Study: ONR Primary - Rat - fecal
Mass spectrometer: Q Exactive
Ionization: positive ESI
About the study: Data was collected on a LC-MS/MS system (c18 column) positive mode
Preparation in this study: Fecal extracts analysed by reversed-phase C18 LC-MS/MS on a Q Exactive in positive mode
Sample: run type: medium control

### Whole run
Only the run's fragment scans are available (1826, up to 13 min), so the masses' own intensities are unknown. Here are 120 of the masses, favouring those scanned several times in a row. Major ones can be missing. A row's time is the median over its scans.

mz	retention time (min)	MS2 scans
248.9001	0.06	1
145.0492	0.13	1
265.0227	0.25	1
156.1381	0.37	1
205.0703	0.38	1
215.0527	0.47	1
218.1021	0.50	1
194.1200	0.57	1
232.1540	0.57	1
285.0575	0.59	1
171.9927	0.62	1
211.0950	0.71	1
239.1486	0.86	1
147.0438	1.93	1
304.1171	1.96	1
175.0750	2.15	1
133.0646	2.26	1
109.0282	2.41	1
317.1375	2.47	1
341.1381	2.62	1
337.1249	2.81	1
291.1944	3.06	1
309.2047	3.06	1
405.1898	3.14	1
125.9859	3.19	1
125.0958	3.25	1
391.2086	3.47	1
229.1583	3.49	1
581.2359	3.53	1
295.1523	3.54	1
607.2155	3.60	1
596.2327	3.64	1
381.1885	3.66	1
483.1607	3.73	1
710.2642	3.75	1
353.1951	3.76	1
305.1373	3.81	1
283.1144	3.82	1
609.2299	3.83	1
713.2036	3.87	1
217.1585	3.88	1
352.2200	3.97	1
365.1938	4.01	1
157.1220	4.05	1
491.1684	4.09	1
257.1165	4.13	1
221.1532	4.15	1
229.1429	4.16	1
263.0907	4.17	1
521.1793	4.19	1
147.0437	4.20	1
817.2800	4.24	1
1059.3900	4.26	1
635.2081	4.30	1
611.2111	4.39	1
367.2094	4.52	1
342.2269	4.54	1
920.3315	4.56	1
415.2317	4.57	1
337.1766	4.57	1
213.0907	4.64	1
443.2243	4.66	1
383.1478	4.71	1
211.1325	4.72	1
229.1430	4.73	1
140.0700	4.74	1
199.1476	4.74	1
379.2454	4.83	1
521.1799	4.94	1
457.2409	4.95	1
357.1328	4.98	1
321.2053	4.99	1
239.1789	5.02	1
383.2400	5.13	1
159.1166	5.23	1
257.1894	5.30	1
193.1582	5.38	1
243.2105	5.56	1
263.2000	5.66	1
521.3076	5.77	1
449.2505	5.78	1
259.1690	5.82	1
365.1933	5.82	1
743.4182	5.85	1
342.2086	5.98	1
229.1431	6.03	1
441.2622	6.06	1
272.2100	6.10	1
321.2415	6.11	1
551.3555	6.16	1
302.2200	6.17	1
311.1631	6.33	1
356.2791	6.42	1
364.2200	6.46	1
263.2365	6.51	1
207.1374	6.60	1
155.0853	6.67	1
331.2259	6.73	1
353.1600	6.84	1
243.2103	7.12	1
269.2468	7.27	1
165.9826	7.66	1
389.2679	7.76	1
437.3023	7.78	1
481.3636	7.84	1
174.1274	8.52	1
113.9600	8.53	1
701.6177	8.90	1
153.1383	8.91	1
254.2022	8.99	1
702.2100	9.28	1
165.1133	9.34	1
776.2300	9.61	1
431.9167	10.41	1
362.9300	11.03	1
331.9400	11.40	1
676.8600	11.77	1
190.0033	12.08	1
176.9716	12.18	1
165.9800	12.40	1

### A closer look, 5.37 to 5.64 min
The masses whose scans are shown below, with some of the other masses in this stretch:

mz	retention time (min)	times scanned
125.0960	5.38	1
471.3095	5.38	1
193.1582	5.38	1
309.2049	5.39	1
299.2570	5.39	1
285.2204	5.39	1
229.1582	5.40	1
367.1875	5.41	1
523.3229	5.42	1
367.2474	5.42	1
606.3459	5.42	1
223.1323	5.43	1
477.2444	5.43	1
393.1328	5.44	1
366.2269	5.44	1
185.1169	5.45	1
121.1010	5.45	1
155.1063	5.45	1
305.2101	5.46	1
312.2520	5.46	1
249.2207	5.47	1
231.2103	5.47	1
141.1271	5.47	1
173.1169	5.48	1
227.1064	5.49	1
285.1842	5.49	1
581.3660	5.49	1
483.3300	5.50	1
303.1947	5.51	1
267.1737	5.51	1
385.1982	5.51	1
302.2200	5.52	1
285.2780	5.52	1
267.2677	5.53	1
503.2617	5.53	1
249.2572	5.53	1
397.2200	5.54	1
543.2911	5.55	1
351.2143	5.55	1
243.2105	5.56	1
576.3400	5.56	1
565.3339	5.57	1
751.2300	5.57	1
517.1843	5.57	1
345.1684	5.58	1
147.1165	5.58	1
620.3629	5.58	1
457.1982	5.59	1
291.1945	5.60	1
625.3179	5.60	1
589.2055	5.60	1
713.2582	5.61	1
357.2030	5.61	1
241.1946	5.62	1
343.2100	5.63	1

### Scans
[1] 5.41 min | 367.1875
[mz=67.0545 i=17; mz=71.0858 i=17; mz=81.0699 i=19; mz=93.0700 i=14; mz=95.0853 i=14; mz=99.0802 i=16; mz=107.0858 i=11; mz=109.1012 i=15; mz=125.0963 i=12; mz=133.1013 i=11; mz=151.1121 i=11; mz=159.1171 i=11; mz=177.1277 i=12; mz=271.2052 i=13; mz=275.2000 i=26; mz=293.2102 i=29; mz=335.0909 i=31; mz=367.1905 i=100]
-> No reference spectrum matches. No formula scored well. Small ions: 159.1171 C12H15+, 151.1121 C10H15O+, 133.1013 C10H13+, 125.0963 C8H13O+, 109.1012 C8H13+, 107.0858 C8H11+, 99.0802 C6H11O+, 95.0853 C7H11+, 93.0700 C7H9+, 81.0699 C6H9+, 71.0858 C5H11+, 67.0545 C5H7+.

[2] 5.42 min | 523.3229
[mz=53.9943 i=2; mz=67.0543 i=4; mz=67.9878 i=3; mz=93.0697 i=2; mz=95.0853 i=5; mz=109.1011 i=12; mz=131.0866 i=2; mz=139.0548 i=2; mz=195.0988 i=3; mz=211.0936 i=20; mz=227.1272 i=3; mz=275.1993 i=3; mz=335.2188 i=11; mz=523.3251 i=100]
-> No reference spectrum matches. No formula scored well. Small ions: 109.1011 C8H13+, 95.0853 C7H11+, 93.0697 C7H9+, 67.0543 C5H7+.

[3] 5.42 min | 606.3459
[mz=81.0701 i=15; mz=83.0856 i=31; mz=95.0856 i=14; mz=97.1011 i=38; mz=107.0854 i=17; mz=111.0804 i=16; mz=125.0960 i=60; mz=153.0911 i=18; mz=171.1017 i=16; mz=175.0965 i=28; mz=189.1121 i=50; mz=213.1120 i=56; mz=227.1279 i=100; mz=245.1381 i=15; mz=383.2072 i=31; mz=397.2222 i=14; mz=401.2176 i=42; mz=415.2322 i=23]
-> Ion formula probably C29H52NO12+.
Peak assignments: m/z 81.0701 C6H9+; m/z 83.0856 C6H11+; m/z 95.0856 C7H11+; m/z 97.1011 C7H13+; m/z 107.0854 C8H11+; m/z 111.0804 C7H11O+; m/z 125.0960 C8H13O+; m/z 153.0911 C9H13O2+; m/z 171.1017 C9H15O3+; m/z 175.0965 C8H15O4+; m/z 189.1121 C9H17O4+; m/z 213.1120 C11H17O4+; m/z 227.1279 C12H19O4+; m/z 245.1381 C12H21O5+; m/z 383.2072 C20H31O7+; m/z 397.2222 C21H33O7+; m/z 401.2176 C20H33O8+; m/z 415.2322 C21H35O8+

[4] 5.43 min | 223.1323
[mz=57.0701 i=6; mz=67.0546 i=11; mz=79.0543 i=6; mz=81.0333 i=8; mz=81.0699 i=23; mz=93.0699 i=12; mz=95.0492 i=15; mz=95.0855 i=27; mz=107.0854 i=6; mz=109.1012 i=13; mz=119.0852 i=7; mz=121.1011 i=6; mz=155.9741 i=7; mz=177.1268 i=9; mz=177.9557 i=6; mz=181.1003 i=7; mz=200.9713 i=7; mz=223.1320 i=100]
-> The ion is C13H19O3+. Estimated probability 1.00.
Peak assignments: m/z 57.0701 C4H9+; m/z 67.0546 C5H7+; m/z 79.0543 C6H7+; m/z 81.0333 C5H5O+; m/z 81.0699 C6H9+; m/z 93.0699 C7H9+; m/z 95.0492 C6H7O+; m/z 95.0855 C7H11+; m/z 107.0854 C8H11+; m/z 109.1012 C8H13+; m/z 119.0852 C9H11+; m/z 121.1011 C9H13+; m/z 177.1268 C12H17O+ (loss of CH2O2); m/z 223.1320 precursor

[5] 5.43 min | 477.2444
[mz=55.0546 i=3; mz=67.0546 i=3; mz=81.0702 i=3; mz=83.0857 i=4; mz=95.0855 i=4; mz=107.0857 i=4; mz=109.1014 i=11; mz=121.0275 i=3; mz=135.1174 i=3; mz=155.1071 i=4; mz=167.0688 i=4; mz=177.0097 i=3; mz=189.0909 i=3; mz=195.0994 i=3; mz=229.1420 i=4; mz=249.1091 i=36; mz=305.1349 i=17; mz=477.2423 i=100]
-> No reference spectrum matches. No formula scored well. Small ions: 155.1071 C9H15O2+, 109.1014 C8H13+, 107.0857 C8H11+, 95.0855 C7H11+, 83.0857 C6H11+, 81.0702 C6H9+, 67.0546 C5H7+, 55.0546 C4H7+.

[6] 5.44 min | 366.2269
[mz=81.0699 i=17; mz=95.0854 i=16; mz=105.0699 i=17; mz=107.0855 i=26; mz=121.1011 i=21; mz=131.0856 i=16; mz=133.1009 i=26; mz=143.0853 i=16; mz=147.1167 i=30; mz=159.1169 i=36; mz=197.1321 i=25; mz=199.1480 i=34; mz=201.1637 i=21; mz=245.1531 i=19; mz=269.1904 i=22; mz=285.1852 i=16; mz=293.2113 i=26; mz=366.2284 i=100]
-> C20H32NO5+; most likely C20H28O5 as [M+NH4]+. No structure assigned. Estimated probability 0.91.
Structure candidates for C20H28O5 [M+NH4]+, most likely first: Gibberellin A53, C=C1CC23CC1(O)CCC2C1(C)CCCC(C)(C(=O)O)C1C3C(=O)O 0.24; Gibberellin A14, C=C1CC23CC1CCC2C1(C)CCC(O)C(C)(C(=O)O)C1C3C(=O)O 0.10; Gibberellin A112, C=C1CC23CC1C(O)CC2C1(C)CCCC(C)(C(=O)O)C1C3C(=O)O 0.04; gibberellin A110, C=C1CC23CC1CCC2C1(C)CC(O)CC(C)(C(=O)O)C1C3C(=O)O 0.03; other 0.59
Peak assignments: m/z 81.0699 C6H9+; m/z 95.0854 C7H11+; m/z 105.0699 C8H9+; m/z 107.0855 C8H11+; m/z 121.1011 C9H13+; m/z 131.0856 C10H11+; m/z 133.1009 C10H13+; m/z 143.0853 C11H11+; m/z 147.1167 C11H15+; m/z 159.1169 C12H15+; m/z 197.1321 C15H17+; m/z 199.1480 C15H19+; m/z 201.1637 C15H21+; m/z 245.1531 C16H21O2+; m/z 269.1904 C19H25O+; m/z 285.1852 C19H25O2+; m/z 293.2113 C18H29O3+ (loss of C2H3NO2); m/z 366.2284 precursor

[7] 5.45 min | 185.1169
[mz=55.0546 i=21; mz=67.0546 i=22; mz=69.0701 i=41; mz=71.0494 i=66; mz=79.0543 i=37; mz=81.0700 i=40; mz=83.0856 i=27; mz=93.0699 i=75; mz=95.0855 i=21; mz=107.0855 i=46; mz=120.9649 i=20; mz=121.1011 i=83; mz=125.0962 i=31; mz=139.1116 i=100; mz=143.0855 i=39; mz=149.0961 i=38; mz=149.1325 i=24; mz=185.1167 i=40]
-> C10H17O3+; most likely C10H16O3 as [M+H]+. No structure assigned. Estimated probability 0.74.
Peak assignments: m/z 55.0546 C4H7+; m/z 67.0546 C5H7+; m/z 69.0701 C5H9+; m/z 71.0494 C4H7O+; m/z 79.0543 C6H7+; m/z 81.0700 C6H9+; m/z 83.0856 C6H11+; m/z 93.0699 C7H9+ (loss of C3H8O3); m/z 95.0855 C7H11+ (loss of C3H6O3); m/z 107.0855 C8H11+ (loss of C2H6O3); m/z 121.1011 C9H13+ (loss of CH2O2 + H2O); m/z 125.0962 C8H13O+ (loss of C2H4O2); m/z 139.1116 C9H15O+ (loss of CH2O2); m/z 149.0961 C10H13O+ (loss of 2 H2O); m/z 185.1167 precursor

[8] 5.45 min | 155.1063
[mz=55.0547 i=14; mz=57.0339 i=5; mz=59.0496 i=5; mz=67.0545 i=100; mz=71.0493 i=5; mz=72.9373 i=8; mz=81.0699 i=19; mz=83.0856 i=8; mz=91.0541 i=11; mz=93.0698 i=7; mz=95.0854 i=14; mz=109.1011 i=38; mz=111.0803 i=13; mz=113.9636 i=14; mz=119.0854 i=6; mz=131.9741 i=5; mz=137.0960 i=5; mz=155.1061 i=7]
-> C9H15O2+; most likely C9H14O2 as [M+H]+. No structure assigned. Estimated probability 0.92.
Peak assignments: m/z 55.0547 C4H7+; m/z 57.0339 C3H5O+ (loss of C6H10O); m/z 59.0496 C3H7O+ (loss of C6H8O); m/z 67.0545 C5H7+ (loss of C4H8O2); m/z 71.0493 C4H7O+ (loss of C5H8O); m/z 81.0699 C6H9+ (loss of C3H6O2); m/z 83.0856 C6H11+ (loss of C3H4O2); m/z 91.0541 C7H7+; m/z 93.0698 C7H9+ (loss of C2H6O2); m/z 95.0854 C7H11+ (loss of C2H4O2); m/z 109.1011 C8H13+ (loss of CH2O2); m/z 111.0803 C7H11O+ (loss of C2H4O); m/z 119.0854 C9H11+ (loss of 2 H2O); m/z 137.0960 C9H13O+ (loss of H2O); m/z 155.1061 precursor

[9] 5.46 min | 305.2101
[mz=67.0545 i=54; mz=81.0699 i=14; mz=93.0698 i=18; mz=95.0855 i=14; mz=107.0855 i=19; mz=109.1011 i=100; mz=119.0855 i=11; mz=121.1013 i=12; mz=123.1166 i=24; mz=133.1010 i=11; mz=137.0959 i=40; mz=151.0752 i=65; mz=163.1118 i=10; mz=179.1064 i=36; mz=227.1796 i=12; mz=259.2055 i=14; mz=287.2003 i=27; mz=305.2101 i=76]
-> The ion is C19H29O3+. Estimated probability 1.00.
Peak assignments: m/z 67.0545 C5H7+; m/z 81.0699 C6H9+; m/z 93.0698 C7H9+; m/z 95.0855 C7H11+; m/z 107.0855 C8H11+; m/z 109.1011 C8H13+; m/z 119.0855 C9H11+; m/z 121.1013 C9H13+; m/z 123.1166 C9H15+; m/z 133.1010 C10H13+; m/z 137.0959 C9H13O+; m/z 151.0752 C9H11O2+; m/z 163.1118 C11H15O+; m/z 179.1064 C11H15O2+; m/z 227.1796 C17H23+ (loss of C2H6O3); m/z 259.2055 C18H27O+ (loss of CH2O2); m/z 287.2003 C19H27O2+ (loss of H2O); m/z 305.2101 precursor

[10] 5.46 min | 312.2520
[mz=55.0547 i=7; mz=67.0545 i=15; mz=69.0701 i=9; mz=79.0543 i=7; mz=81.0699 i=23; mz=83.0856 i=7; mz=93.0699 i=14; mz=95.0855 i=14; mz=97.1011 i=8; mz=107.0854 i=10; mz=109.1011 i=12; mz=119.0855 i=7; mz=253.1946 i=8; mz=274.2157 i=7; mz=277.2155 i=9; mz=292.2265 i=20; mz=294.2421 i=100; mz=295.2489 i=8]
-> C18H34NO3+; most likely C18H33NO3 as [M+H]+. No structure assigned. Estimated probability 0.71.
Peak assignments: m/z 55.0547 C4H7+; m/z 67.0545 C5H7+; m/z 69.0701 C5H9+; m/z 79.0543 C6H7+; m/z 81.0699 C6H9+; m/z 83.0856 C6H11+; m/z 93.0699 C7H9+; m/z 95.0855 C7H11+; m/z 97.1011 C7H13+; m/z 107.0854 C8H11+; m/z 109.1011 C8H13+; m/z 119.0855 C9H11+; m/z 277.2155 C18H29O2+ (loss of H2O + NH3); m/z 294.2421 C18H32NO2+ (loss of H2O)

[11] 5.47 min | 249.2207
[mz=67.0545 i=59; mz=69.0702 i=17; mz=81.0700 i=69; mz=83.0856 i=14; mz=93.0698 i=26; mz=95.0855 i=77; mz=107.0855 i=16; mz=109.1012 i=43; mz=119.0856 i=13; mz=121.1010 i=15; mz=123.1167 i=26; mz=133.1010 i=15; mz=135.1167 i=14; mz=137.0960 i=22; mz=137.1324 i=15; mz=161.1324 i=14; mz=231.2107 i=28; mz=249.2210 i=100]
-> The ion is C17H29O+. Estimated probability 1.00.
Peak assignments: m/z 67.0545 C5H7+; m/z 69.0702 C5H9+; m/z 81.0700 C6H9+; m/z 83.0856 C6H11+; m/z 93.0698 C7H9+; m/z 95.0855 C7H11+; m/z 107.0855 C8H11+; m/z 109.1012 C8H13+; m/z 119.0856 C9H11+; m/z 121.1010 C9H13+; m/z 123.1167 C9H15+; m/z 133.1010 C10H13+; m/z 135.1167 C10H15+; m/z 137.0960 C9H13O+; m/z 137.1324 C10H17+; m/z 161.1324 C12H17+ (loss of C5H12O); m/z 231.2107 C17H27+ (loss of H2O); m/z 249.2210 precursor

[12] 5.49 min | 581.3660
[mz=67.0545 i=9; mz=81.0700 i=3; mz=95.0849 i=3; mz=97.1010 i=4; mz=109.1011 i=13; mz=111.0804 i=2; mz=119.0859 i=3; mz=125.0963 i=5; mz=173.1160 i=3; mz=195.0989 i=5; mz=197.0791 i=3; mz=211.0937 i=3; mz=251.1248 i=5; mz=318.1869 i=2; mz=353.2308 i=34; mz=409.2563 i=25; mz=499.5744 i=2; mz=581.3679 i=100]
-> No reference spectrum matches. No formula scored well. Small ions: 125.0963 C8H13O+, 119.0859 C9H11+, 111.0804 C7H11O+, 109.1011 C8H13+, 97.1010 C7H13+, 95.0849 C7H11+, 81.0700 C6H9+, 67.0545 C5H7+.

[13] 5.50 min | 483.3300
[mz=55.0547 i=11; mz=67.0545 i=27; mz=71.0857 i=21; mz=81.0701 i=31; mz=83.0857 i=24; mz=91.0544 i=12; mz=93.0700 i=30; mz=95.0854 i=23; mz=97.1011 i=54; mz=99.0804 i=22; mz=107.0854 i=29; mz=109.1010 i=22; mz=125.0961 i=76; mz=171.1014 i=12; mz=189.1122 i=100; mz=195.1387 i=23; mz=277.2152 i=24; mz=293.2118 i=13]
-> Ion formula probably C27H47O7+. This ion alone may not settle the call. Estimated probability 0.62.
Peak assignments: m/z 55.0547 C4H7+; m/z 67.0545 C5H7+; m/z 71.0857 C5H11+; m/z 81.0701 C6H9+; m/z 83.0857 C6H11+; m/z 91.0544 C7H7+; m/z 93.0700 C7H9+; m/z 95.0854 C7H11+; m/z 97.1011 C7H13+; m/z 99.0804 C6H11O+; m/z 107.0854 C8H11+; m/z 109.1010 C8H13+; m/z 125.0961 C8H13O+; m/z 171.1014 C9H15O3+; m/z 189.1122 C9H17O4+; m/z 195.1387 C12H19O2+; m/z 277.2152 C18H29O2+; m/z 293.2118 C18H29O3+

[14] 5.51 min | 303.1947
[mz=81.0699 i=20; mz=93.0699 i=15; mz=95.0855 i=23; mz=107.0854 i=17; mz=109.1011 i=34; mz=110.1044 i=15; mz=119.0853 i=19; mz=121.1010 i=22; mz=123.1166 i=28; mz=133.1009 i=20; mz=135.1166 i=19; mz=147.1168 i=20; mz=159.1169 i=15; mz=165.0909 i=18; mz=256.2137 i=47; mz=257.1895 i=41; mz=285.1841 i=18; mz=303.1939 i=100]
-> The ion is C19H27O3+. Estimated probability 1.00.
Peak assignments: m/z 81.0699 C6H9+; m/z 93.0699 C7H9+; m/z 95.0855 C7H11+; m/z 107.0854 C8H11+; m/z 109.1011 C8H13+; m/z 119.0853 C9H11+; m/z 121.1010 C9H13+; m/z 123.1166 C9H15+; m/z 133.1009 C10H13+; m/z 135.1166 C10H15+; m/z 147.1168 C11H15+; m/z 159.1169 C12H15+; m/z 165.0909 C10H13O2+; m/z 257.1895 C18H25O+ (loss of CH2O2); m/z 285.1841 C19H25O2+ (loss of H2O); m/z 303.1939 precursor

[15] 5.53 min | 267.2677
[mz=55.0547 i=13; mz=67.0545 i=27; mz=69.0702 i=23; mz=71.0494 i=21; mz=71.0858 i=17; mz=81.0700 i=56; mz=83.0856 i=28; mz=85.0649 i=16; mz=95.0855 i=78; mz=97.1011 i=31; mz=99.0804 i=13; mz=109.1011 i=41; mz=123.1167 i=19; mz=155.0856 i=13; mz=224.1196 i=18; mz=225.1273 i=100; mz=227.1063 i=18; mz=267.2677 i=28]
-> The ion is C18H35O+. A better scan would help confirm this. Estimated probability 0.98.
Peak assignments: m/z 55.0547 C4H7+; m/z 67.0545 C5H7+; m/z 69.0702 C5H9+; m/z 71.0494 C4H7O+; m/z 71.0858 C5H11+; m/z 81.0700 C6H9+; m/z 83.0856 C6H11+; m/z 85.0649 C5H9O+; m/z 95.0855 C7H11+; m/z 97.1011 C7H13+; m/z 99.0804 C6H11O+; m/z 109.1011 C8H13+; m/z 123.1167 C9H15+; m/z 267.2677 precursor

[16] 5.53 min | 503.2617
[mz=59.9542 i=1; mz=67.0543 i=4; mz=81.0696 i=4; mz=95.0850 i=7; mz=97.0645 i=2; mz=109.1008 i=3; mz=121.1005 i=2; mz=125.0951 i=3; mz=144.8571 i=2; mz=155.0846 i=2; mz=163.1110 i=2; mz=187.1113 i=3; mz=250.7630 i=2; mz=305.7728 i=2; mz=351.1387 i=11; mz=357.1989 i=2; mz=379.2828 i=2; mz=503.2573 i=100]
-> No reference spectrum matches. No formula scored well. Small ions: 121.1005 C9H13+, 109.1008 C8H13+, 97.0645 C6H9O+, 95.0850 C7H11+, 81.0696 C6H9+, 67.0543 C5H7+.

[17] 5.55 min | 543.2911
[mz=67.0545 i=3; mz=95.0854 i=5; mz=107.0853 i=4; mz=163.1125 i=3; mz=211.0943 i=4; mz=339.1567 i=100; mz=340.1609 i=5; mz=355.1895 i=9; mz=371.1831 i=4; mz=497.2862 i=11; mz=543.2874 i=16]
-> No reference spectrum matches. Formula candidates: C29H44NaO8+, score 0.35. Neutral losses: CH2O2 to 497.2862.

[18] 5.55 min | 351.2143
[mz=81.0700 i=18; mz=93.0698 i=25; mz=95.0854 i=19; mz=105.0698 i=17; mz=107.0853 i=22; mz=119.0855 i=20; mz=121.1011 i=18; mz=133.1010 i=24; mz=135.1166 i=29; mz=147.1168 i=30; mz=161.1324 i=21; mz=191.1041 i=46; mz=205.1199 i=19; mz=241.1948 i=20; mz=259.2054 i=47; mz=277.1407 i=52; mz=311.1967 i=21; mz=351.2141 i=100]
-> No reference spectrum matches. Formula candidates: C18H32NaO5+, score 0.16. Small ions: 161.1324 C12H17+, 147.1168 C11H15+, 135.1166 C10H15+, 133.1010 C10H13+, 121.1011 C9H13+, 119.0855 C9H11+, 107.0853 C8H11+, 105.0698 C8H9+, 95.0854 C7H11+, 93.0698 C7H9+, 81.0700 C6H9+.

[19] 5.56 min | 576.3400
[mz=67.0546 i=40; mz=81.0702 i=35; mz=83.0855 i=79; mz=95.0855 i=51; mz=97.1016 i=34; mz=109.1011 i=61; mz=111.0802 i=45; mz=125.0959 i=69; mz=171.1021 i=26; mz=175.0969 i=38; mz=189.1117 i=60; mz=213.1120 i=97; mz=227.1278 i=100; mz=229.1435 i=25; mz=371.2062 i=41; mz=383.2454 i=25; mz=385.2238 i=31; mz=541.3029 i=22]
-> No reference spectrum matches. No formula scored well. Neutral losses: H2O + NH3 to 541.3029. Small ions: 125.0959 C8H13O+, 111.0802 C7H11O+, 109.1011 C8H13+, 97.1016 C7H13+, 95.0855 C7H11+, 83.0855 C6H11+, 81.0702 C6H9+, 67.0546 C5H7+.

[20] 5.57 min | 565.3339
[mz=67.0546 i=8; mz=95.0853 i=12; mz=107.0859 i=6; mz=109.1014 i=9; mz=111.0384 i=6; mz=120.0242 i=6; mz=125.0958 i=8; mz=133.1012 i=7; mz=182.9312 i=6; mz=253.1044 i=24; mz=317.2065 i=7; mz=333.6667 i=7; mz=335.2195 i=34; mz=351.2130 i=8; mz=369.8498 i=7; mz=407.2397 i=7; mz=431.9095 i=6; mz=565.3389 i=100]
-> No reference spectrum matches. No formula scored well. Small ions: 133.1012 C10H13+, 125.0958 C8H13O+, 109.1014 C8H13+, 107.0859 C8H11+, 95.0853 C7H11+, 67.0546 C5H7+.

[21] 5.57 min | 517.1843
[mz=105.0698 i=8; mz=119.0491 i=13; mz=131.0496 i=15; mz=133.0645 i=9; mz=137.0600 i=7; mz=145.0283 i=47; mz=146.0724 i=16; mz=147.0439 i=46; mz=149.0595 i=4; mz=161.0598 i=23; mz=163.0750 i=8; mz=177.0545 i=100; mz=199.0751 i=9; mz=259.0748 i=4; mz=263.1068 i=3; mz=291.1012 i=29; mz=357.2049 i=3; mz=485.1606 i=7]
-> Ion formula probably C30H29O8+. Estimated probability 0.84.
Peak assignments: m/z 105.0698 C8H9+; m/z 119.0491 C8H7O+; m/z 131.0496 C9H7O+; m/z 133.0645 C9H9O+; m/z 137.0600 C8H9O2+; m/z 145.0283 C9H5O2+; m/z 146.0724 C10H10O+•; m/z 147.0439 C9H7O2+; m/z 161.0598 C10H9O2+; m/z 163.0750 C10H11O2+; m/z 177.0545 C10H9O3+; m/z 199.0751 C13H11O2+; m/z 291.1012 C19H15O3+; m/z 485.1606 C29H25O7+ (loss of CH4O)

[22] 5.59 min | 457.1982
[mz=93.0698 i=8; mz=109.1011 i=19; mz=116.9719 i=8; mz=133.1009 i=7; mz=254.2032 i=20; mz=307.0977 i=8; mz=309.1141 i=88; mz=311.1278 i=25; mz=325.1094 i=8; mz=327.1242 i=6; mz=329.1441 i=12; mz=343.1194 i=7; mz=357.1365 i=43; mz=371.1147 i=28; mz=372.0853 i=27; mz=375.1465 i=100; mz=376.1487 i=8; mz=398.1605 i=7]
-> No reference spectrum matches. No formula scored well. Small ions: 133.1009 C10H13+, 109.1011 C8H13+, 93.0698 C7H9+.

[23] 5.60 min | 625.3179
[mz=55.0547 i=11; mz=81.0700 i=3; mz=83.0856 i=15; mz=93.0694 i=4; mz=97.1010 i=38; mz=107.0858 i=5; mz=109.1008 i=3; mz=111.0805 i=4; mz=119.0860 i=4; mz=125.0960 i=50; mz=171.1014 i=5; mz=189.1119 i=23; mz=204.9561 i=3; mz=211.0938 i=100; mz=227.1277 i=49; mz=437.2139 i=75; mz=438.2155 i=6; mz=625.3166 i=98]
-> Ion formula probably C30H50NaO12+.
Peak assignments: m/z 55.0547 C4H7+; m/z 83.0856 C6H11+; m/z 97.1010 C7H13+; m/z 107.0858 C8H11+; m/z 119.0860 C9H11+; m/z 125.0960 C8H13O+; m/z 171.1014 C9H15O3+; m/z 189.1119 C9H17O4+; m/z 211.0938 C9H16NaO4+; m/z 227.1277 C12H19O4+; m/z 437.2139 C21H34NaO8+; m/z 625.3166 precursor

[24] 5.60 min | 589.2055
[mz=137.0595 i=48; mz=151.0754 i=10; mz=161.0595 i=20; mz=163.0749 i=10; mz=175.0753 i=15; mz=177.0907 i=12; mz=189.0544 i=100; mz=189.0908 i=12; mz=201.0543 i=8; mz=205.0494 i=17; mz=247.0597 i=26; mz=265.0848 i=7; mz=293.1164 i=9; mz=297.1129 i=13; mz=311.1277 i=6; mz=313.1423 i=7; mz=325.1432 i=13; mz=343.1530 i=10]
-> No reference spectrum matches. Formula candidates: C33H33O10+, score 0.81. If right, neutral C33H32O10, [M+H]+. Assuming C33H33O10+: assigned product ions: 343.1530 C20H23O5+, 325.1432 C20H21O4+, 313.1423 C19H21O4+, 311.1277 C19H19O4+, 297.1129 C18H17O4+, 293.1164 C19H17O3+, 265.0848 C17H13O3+, 247.0597 C13H11O5+, 205.0494 C11H9O4+, 201.0543 C12H9O3+, 189.0908 C12H13O2+, 189.0544 C11H9O3+, 177.0907 C11H13O2+, 175.0753 C11H11O2+, 163.0749 C10H11O2+, 161.0595 C10H9O2+, 151.0754 C9H11O2+, 137.0595 C8H9O2+.

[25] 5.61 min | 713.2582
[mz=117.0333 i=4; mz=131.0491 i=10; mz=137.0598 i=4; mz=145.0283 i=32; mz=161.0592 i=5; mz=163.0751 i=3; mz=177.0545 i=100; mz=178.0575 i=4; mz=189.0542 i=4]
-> C40H41O12+; most likely C40H40O12 as [M+H]+. No structure assigned. Estimated probability 0.86.
Structure candidates, most likely first: COc1cc(C=CC(=O)OCCCc2ccc(OC)c3c2C(COC(=O)C=Cc2ccc(O)c(OC)c2)C(c2ccc(O)c(OC)c2)O3)ccc1O as [M+H]+ 0.15; Boehmenan, COc1cc(C=CC(=O)OCCCc2cc(OC)c3c(c2)C(COC(=O)C=Cc2ccc(O)c(OC)c2)C(c2ccc(O)c(OC)c2)O3)ccc1O as [M+H]+ 0.13; Erythro-carolignan E, COc1cc(C=CC(=O)OCCCc2ccc(OC(COC(=O)C=Cc3ccc(O)c(OC)c3)C(O)c3ccc(O)c(OC)c3)c(OC)c2)ccc1O as [M+H-H2O]+ 0.04; other 0.68
Peak assignments: m/z 117.0333 C8H5O+; m/z 131.0491 C9H7O+; m/z 145.0283 C9H5O2+; m/z 161.0592 C10H9O2+; m/z 177.0545 C10H9O3+; m/z 189.0542 C11H9O3+

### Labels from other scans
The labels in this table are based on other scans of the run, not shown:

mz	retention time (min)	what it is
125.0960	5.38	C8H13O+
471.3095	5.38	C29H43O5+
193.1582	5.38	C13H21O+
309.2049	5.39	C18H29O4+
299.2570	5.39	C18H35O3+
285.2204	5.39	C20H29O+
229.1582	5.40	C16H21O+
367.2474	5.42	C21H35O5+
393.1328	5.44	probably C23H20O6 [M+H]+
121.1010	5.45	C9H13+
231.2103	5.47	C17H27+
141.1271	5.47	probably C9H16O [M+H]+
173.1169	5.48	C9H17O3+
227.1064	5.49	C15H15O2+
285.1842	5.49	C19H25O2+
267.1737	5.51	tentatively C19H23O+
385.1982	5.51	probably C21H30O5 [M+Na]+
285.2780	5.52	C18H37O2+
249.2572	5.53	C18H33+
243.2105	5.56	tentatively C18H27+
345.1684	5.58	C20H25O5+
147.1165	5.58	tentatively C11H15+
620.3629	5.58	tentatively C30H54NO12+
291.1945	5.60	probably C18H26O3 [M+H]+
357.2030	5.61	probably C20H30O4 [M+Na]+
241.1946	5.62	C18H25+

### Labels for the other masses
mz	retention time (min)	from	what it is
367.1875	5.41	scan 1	unknown
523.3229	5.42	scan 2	unknown
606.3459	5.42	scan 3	tentatively C29H52NO12+
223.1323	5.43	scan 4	C13H19O3+
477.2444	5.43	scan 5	unknown
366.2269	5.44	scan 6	probably C20H28O5 [M+NH4]+
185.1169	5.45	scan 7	probably C10H16O3 [M+H]+
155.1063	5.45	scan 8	probably C9H14O2 [M+H]+
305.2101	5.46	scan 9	C19H29O3+
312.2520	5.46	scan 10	probably C18H33NO3 [M+H]+
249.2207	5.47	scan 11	C17H29O+
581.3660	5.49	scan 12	unknown
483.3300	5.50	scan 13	tentatively C27H47O7+
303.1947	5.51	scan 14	C19H27O3+
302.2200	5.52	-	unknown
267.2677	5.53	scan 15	probably C18H35O+
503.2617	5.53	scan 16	unknown
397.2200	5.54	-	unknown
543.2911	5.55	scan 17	unknown
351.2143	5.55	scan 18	unknown
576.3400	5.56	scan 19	unknown
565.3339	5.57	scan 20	unknown
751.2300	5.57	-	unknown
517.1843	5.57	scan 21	tentatively C30H29O8+
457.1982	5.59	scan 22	unknown
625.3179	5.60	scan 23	tentatively C30H50NaO12+
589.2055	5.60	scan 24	unknown
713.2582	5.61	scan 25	probably C40H40O12 [M+H]+
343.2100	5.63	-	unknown